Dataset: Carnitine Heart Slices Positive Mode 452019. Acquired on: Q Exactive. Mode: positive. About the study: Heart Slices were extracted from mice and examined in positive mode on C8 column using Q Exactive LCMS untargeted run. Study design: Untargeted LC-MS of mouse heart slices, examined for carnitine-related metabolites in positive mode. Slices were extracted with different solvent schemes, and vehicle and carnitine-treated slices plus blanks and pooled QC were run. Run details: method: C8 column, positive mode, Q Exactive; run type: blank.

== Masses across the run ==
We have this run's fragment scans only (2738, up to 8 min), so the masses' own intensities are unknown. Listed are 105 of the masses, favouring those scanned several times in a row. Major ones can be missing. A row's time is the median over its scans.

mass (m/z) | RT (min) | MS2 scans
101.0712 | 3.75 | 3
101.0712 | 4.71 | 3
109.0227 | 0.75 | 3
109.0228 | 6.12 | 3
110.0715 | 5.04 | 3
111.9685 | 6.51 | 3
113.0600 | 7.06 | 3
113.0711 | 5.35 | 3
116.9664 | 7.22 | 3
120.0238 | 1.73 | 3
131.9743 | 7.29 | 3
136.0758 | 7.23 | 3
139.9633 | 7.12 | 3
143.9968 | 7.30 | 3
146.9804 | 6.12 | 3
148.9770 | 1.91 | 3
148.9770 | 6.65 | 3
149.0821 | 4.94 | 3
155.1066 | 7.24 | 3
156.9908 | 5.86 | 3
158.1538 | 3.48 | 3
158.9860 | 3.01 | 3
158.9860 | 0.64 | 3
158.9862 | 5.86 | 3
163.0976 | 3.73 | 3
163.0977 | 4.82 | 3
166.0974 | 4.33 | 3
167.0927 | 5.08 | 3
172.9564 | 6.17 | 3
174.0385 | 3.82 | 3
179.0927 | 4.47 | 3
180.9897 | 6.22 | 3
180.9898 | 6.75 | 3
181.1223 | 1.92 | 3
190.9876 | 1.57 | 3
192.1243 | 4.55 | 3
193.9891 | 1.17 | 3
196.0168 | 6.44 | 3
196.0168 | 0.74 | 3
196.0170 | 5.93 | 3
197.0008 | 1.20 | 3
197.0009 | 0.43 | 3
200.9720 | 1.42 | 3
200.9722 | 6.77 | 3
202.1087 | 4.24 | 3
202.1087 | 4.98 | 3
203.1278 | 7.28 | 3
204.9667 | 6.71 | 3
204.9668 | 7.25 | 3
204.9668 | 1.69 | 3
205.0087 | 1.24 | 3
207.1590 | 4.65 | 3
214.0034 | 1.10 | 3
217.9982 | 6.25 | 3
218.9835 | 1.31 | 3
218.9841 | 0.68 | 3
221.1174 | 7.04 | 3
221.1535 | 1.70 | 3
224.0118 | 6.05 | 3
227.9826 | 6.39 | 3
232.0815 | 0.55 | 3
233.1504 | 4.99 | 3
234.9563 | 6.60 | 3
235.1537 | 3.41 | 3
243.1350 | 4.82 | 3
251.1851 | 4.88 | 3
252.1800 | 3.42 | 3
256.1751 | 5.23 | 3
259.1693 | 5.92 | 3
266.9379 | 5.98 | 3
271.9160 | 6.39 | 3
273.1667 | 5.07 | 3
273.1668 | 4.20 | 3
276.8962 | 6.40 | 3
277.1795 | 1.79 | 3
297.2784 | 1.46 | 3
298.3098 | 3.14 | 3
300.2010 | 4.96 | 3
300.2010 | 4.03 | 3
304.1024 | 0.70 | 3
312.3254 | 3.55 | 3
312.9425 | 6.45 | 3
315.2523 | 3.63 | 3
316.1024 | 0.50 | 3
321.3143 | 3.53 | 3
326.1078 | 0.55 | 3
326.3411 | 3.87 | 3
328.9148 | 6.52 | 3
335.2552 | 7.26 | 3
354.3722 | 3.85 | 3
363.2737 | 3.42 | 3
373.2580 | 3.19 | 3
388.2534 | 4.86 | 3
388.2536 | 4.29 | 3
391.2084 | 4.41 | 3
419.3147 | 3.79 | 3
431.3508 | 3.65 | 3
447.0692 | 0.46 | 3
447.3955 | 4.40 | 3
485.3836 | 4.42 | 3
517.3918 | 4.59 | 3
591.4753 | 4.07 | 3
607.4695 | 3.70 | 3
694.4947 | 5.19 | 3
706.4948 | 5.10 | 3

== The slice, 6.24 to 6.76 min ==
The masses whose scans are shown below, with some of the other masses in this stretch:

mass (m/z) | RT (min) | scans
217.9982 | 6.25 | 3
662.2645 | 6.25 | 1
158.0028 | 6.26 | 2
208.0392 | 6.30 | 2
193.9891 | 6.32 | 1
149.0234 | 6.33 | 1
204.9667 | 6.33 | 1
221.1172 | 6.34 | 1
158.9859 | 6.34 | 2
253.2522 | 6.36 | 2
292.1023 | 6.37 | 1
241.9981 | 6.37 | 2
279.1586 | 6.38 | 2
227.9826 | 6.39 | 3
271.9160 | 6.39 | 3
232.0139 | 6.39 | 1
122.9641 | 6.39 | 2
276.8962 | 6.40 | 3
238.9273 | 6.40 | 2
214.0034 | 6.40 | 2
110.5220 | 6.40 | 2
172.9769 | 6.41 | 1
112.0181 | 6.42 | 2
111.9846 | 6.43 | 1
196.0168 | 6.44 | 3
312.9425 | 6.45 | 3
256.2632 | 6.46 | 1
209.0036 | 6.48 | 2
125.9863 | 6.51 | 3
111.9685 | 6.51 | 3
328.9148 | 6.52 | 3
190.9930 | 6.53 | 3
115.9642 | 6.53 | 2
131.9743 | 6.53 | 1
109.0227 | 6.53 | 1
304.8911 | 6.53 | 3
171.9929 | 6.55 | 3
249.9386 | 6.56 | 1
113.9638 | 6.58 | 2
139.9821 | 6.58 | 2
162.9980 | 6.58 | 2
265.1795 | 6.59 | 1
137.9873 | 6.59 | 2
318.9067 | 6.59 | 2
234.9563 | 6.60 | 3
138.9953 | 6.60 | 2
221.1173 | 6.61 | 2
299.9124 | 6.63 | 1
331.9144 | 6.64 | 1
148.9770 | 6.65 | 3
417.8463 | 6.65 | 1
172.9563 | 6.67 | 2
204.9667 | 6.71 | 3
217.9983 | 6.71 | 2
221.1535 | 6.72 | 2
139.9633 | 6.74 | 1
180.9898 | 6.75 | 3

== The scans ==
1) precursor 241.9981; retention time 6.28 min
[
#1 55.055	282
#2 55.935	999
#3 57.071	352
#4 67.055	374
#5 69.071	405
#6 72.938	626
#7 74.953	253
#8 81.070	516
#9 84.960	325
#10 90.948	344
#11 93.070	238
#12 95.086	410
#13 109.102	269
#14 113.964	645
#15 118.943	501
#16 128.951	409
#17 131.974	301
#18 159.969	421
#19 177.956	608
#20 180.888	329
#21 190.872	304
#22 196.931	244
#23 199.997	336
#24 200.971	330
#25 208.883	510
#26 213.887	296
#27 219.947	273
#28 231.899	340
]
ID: Likely inorganic or metal-containing ion. (p = 0.80)

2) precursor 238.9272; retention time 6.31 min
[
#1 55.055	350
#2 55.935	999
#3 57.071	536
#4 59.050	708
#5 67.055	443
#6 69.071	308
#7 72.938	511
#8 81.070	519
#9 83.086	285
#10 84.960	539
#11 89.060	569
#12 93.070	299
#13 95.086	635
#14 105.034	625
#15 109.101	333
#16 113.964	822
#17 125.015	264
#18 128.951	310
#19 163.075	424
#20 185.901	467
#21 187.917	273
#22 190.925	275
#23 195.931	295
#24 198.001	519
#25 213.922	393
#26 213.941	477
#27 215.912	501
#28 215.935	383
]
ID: Neutral losses: CH4S to 190.925.

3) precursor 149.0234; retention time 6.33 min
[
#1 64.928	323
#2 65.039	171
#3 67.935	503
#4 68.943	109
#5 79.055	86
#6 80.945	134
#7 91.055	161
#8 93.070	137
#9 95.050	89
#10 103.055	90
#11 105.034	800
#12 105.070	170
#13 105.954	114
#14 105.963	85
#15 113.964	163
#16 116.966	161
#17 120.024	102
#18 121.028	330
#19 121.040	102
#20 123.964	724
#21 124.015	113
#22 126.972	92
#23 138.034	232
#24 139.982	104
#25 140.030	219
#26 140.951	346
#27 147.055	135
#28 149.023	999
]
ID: Neutral losses: CO to 121.028, CO2 to 105.034. Low-mass fragments fit 65.039 C5H5+.

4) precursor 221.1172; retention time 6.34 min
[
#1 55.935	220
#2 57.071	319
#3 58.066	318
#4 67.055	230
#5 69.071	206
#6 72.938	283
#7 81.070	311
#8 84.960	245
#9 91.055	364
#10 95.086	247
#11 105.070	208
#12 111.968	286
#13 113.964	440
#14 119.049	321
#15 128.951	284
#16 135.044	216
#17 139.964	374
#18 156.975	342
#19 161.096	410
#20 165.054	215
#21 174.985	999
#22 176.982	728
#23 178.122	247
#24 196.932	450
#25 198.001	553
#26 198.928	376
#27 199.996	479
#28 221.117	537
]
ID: Tentative composition C13H17O3+. The call may need more than this one scan. Some main peaks are unassigned, so the spectrum may be mixed.

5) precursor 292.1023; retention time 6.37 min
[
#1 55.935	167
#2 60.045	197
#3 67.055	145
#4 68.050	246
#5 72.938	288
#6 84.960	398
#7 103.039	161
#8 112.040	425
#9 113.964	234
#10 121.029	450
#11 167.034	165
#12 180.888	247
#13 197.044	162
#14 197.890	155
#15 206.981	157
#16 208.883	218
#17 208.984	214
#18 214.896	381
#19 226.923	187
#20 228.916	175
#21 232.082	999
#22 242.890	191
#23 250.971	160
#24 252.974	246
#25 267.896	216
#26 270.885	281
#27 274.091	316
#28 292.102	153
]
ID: Likely formula C11H17NO8 ([M+H]+, ion C11H18NO8+). Some main peaks are unassigned, so the spectrum may be mixed.

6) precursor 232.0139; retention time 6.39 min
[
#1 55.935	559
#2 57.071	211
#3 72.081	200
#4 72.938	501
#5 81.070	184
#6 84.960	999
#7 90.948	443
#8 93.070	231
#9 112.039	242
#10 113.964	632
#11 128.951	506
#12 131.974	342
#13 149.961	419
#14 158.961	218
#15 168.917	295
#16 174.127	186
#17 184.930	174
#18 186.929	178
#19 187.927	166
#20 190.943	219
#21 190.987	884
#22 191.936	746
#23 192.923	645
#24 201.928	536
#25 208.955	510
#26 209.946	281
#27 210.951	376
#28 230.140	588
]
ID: Likely inorganic or metal-containing ion. (p = 0.65)

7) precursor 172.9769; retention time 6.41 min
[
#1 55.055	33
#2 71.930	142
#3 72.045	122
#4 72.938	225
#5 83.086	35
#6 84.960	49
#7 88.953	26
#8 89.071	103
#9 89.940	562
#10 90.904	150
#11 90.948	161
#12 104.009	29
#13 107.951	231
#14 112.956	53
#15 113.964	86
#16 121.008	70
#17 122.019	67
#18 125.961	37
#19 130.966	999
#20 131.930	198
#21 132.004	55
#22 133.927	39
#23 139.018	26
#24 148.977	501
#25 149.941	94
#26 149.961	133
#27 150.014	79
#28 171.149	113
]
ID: Likely inorganic or metal-containing ion. (p = 0.80)

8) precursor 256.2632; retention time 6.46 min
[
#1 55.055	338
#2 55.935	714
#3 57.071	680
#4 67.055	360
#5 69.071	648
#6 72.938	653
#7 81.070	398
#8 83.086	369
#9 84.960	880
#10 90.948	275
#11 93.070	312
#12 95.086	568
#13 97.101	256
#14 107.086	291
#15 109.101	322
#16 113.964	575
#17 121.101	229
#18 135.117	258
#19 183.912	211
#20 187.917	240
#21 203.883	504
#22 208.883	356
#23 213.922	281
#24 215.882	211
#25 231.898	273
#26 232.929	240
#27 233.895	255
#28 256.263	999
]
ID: Tentative composition C16H34NO+. Some main peaks are unassigned, so the spectrum may be mixed.

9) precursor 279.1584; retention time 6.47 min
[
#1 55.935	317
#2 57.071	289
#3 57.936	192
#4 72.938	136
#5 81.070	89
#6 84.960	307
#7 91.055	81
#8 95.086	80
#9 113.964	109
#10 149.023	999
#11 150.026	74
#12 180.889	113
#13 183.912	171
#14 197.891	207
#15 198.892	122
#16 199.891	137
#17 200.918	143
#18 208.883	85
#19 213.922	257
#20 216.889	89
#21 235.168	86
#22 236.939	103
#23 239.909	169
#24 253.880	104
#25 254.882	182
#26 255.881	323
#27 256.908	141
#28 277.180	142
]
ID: Composition C16H23O4+; not identified further. Some main peaks are unassigned, so the spectrum may be mixed.

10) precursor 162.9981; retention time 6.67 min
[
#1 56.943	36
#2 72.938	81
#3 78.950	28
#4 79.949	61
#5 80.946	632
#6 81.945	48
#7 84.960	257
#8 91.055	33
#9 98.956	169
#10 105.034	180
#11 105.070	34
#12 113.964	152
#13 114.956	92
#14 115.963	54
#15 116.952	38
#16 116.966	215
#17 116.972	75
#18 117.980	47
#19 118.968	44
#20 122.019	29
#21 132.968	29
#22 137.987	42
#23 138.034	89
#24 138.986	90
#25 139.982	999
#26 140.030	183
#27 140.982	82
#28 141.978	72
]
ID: Likely inorganic or metal-containing ion. (p = 0.80)

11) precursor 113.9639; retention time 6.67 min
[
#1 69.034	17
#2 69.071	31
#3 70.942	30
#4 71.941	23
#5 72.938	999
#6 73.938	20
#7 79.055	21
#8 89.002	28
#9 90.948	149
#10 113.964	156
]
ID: Likely inorganic or metal-containing ion. (p = 0.80)

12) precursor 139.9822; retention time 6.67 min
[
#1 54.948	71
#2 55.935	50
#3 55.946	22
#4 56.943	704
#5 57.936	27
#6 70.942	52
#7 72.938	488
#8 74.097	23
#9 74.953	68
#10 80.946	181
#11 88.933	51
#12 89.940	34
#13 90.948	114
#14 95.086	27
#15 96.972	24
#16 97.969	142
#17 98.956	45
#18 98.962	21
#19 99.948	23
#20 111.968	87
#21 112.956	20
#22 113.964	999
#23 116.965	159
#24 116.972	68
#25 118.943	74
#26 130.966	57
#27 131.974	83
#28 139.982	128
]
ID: Likely inorganic or metal-containing ion. (p = 0.80)

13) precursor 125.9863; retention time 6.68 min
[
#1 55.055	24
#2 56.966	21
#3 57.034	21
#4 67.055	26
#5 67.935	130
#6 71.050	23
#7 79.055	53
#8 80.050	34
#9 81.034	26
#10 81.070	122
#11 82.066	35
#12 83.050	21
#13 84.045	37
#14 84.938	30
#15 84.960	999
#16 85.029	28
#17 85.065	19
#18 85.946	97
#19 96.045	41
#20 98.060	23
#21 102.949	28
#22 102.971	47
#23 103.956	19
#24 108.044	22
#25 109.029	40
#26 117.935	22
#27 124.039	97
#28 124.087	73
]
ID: Unknown.

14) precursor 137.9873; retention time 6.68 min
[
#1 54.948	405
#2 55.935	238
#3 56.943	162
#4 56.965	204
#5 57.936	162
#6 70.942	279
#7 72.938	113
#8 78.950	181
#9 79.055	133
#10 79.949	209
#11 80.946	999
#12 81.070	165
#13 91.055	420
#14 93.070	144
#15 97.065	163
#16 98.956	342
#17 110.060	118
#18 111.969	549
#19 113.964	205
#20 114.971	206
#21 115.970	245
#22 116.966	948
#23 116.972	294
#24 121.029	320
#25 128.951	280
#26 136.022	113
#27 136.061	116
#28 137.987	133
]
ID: Likely inorganic or metal-containing ion. (p = 0.80)

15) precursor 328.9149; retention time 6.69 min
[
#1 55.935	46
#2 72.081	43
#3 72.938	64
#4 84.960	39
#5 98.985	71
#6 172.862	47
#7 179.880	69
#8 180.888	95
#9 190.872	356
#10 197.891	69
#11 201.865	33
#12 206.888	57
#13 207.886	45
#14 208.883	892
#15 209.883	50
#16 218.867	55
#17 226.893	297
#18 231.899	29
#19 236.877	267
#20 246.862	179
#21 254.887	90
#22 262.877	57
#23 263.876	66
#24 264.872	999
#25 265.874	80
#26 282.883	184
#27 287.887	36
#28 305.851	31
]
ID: Likely inorganic or metal-containing ion. (p = 0.80)

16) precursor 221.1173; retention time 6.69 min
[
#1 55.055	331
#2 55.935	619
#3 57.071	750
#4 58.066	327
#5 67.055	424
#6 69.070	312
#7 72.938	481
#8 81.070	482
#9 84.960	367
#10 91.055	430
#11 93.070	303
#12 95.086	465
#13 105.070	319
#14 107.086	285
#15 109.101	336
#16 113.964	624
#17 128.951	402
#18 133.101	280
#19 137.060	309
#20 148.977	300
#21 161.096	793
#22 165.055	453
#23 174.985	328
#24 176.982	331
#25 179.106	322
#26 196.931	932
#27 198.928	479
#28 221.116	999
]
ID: Tentative composition C13H17O3+. The call may need more than this one scan. (p = 0.83).
Fragment ions: 221.116 = C13H17O3+ (precursor) | 179.106 = C11H15O2+ (C2H2O lost) | 165.055 = C9H9O3+ (C4H8 lost) | 161.096 = C11H13O+ (C2H4O2 lost) | 137.060 = C8H9O2+ (C5H8O lost) | 133.101 = C10H13+ (C3H4O3 lost) | 109.101 = C8H13+ | 107.086 = C8H11+ | 105.070 = C8H9+ | 95.086 = C7H11+ | 93.070 = C7H9+ | 91.055 = C7H7+ | 81.070 = C6H9+ | 69.070 = C5H9+ | 67.055 = C5H7+ | 57.071 = C4H9+ | 55.055 = C4H7+

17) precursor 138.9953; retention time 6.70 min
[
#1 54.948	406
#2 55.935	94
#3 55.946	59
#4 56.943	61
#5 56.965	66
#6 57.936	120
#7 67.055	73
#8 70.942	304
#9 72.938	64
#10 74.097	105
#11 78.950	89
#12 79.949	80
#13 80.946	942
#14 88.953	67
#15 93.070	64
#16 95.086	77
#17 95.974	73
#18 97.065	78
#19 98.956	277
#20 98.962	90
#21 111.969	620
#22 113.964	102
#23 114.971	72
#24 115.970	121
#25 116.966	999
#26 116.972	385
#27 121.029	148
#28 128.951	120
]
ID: Likely inorganic or metal-containing ion. (p = 0.80)

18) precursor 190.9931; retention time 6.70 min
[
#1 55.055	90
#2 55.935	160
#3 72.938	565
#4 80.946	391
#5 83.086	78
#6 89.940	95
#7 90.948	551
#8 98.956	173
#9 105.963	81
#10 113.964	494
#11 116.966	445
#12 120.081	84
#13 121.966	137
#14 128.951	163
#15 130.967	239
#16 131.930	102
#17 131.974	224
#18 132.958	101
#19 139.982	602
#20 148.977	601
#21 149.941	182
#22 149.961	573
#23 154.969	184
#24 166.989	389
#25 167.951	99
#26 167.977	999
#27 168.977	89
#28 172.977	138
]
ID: Likely inorganic or metal-containing ion. (p = 0.80)

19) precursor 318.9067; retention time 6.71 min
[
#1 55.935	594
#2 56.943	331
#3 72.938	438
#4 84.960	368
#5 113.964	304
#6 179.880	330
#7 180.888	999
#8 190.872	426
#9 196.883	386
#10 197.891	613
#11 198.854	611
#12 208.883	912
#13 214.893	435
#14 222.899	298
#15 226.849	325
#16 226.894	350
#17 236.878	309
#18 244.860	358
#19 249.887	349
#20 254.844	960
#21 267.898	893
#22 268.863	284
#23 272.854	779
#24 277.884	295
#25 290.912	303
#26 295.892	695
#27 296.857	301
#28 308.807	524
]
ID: Likely inorganic or metal-containing ion. (p = 0.80)

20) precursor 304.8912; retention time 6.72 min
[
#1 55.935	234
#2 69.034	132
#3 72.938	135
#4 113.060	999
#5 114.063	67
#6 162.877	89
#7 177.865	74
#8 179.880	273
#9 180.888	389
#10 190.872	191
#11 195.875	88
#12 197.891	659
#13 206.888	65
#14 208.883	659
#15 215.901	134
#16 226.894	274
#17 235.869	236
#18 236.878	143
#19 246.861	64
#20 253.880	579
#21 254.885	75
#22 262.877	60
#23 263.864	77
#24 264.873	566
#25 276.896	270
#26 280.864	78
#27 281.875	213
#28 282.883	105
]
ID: Likely inorganic or metal-containing ion. (p = 0.80)

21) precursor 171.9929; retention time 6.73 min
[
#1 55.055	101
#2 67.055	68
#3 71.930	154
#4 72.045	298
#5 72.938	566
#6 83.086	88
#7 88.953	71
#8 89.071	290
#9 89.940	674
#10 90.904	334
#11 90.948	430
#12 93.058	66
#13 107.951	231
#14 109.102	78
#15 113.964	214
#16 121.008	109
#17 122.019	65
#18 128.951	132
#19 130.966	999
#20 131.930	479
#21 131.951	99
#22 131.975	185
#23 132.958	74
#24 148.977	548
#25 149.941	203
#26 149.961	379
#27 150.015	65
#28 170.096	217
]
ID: Likely inorganic or metal-containing ion. (p = 0.80)

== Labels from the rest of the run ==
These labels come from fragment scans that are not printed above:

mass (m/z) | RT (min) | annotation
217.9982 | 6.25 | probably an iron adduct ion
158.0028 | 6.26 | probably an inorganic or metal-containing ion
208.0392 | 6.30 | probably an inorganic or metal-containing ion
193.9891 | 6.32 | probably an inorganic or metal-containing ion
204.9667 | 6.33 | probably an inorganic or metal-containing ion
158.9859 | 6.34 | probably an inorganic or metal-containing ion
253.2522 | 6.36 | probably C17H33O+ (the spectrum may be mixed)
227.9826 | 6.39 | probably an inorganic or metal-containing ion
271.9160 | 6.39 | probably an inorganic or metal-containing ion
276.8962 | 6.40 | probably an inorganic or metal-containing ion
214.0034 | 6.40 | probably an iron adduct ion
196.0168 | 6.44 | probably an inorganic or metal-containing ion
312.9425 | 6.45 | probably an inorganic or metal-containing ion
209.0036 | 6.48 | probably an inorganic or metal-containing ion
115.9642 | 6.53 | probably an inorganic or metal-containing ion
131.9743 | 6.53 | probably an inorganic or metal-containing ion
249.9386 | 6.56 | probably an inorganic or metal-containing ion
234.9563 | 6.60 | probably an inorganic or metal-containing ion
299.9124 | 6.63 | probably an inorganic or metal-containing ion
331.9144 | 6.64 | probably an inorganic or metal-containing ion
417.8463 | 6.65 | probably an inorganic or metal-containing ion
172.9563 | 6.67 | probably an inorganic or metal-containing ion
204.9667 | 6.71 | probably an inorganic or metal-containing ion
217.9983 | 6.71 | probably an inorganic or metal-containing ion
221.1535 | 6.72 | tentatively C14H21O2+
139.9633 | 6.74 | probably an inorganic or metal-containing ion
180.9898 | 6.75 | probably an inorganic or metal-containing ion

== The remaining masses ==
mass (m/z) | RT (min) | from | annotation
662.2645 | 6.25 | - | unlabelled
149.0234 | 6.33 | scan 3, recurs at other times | unlabelled (perhaps background, or a peak's tail)
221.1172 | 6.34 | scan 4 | tentatively C13H17O3+ (the spectrum may be mixed)
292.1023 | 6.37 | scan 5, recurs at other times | probably C11H17NO8 [M+H]+ (the spectrum may be mixed) (perhaps background, or a peak's tail)
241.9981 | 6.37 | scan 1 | probably an inorganic or metal-containing ion
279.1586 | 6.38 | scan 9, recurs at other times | probably C16H23O4+ (the spectrum may be mixed) (perhaps background, or a peak's tail)
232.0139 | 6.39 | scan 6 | probably an inorganic or metal-containing ion
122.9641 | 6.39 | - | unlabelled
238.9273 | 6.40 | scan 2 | unlabelled
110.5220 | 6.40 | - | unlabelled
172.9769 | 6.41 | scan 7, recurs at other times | probably an inorganic or metal-containing ion (perhaps background, or a peak's tail)
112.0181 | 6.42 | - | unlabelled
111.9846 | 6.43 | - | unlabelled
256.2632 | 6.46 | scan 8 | tentatively C16H34NO+ (the spectrum may be mixed)
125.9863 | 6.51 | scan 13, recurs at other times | unlabelled (perhaps background, or a peak's tail)
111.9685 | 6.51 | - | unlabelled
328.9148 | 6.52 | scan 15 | probably an inorganic or metal-containing ion
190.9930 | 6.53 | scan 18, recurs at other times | probably an inorganic or metal-containing ion (perhaps background, or a peak's tail)
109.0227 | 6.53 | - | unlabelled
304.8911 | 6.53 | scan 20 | probably an inorganic or metal-containing ion
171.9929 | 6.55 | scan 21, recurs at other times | probably an inorganic or metal-containing ion (perhaps background, or a peak's tail)
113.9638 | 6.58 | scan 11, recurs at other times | probably an inorganic or metal-containing ion (perhaps background, or a peak's tail)
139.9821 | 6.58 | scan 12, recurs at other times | probably an inorganic or metal-containing ion (perhaps background, or a peak's tail)
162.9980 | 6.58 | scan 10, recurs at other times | probably an inorganic or metal-containing ion (perhaps background, or a peak's tail)
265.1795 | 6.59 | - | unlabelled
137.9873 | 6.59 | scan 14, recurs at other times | probably an inorganic or metal-containing ion (perhaps background, or a peak's tail)
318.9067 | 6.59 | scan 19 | probably an inorganic or metal-containing ion
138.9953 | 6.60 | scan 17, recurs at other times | probably an inorganic or metal-containing ion (perhaps background, or a peak's tail)
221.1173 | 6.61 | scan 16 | tentatively C13H17O3+
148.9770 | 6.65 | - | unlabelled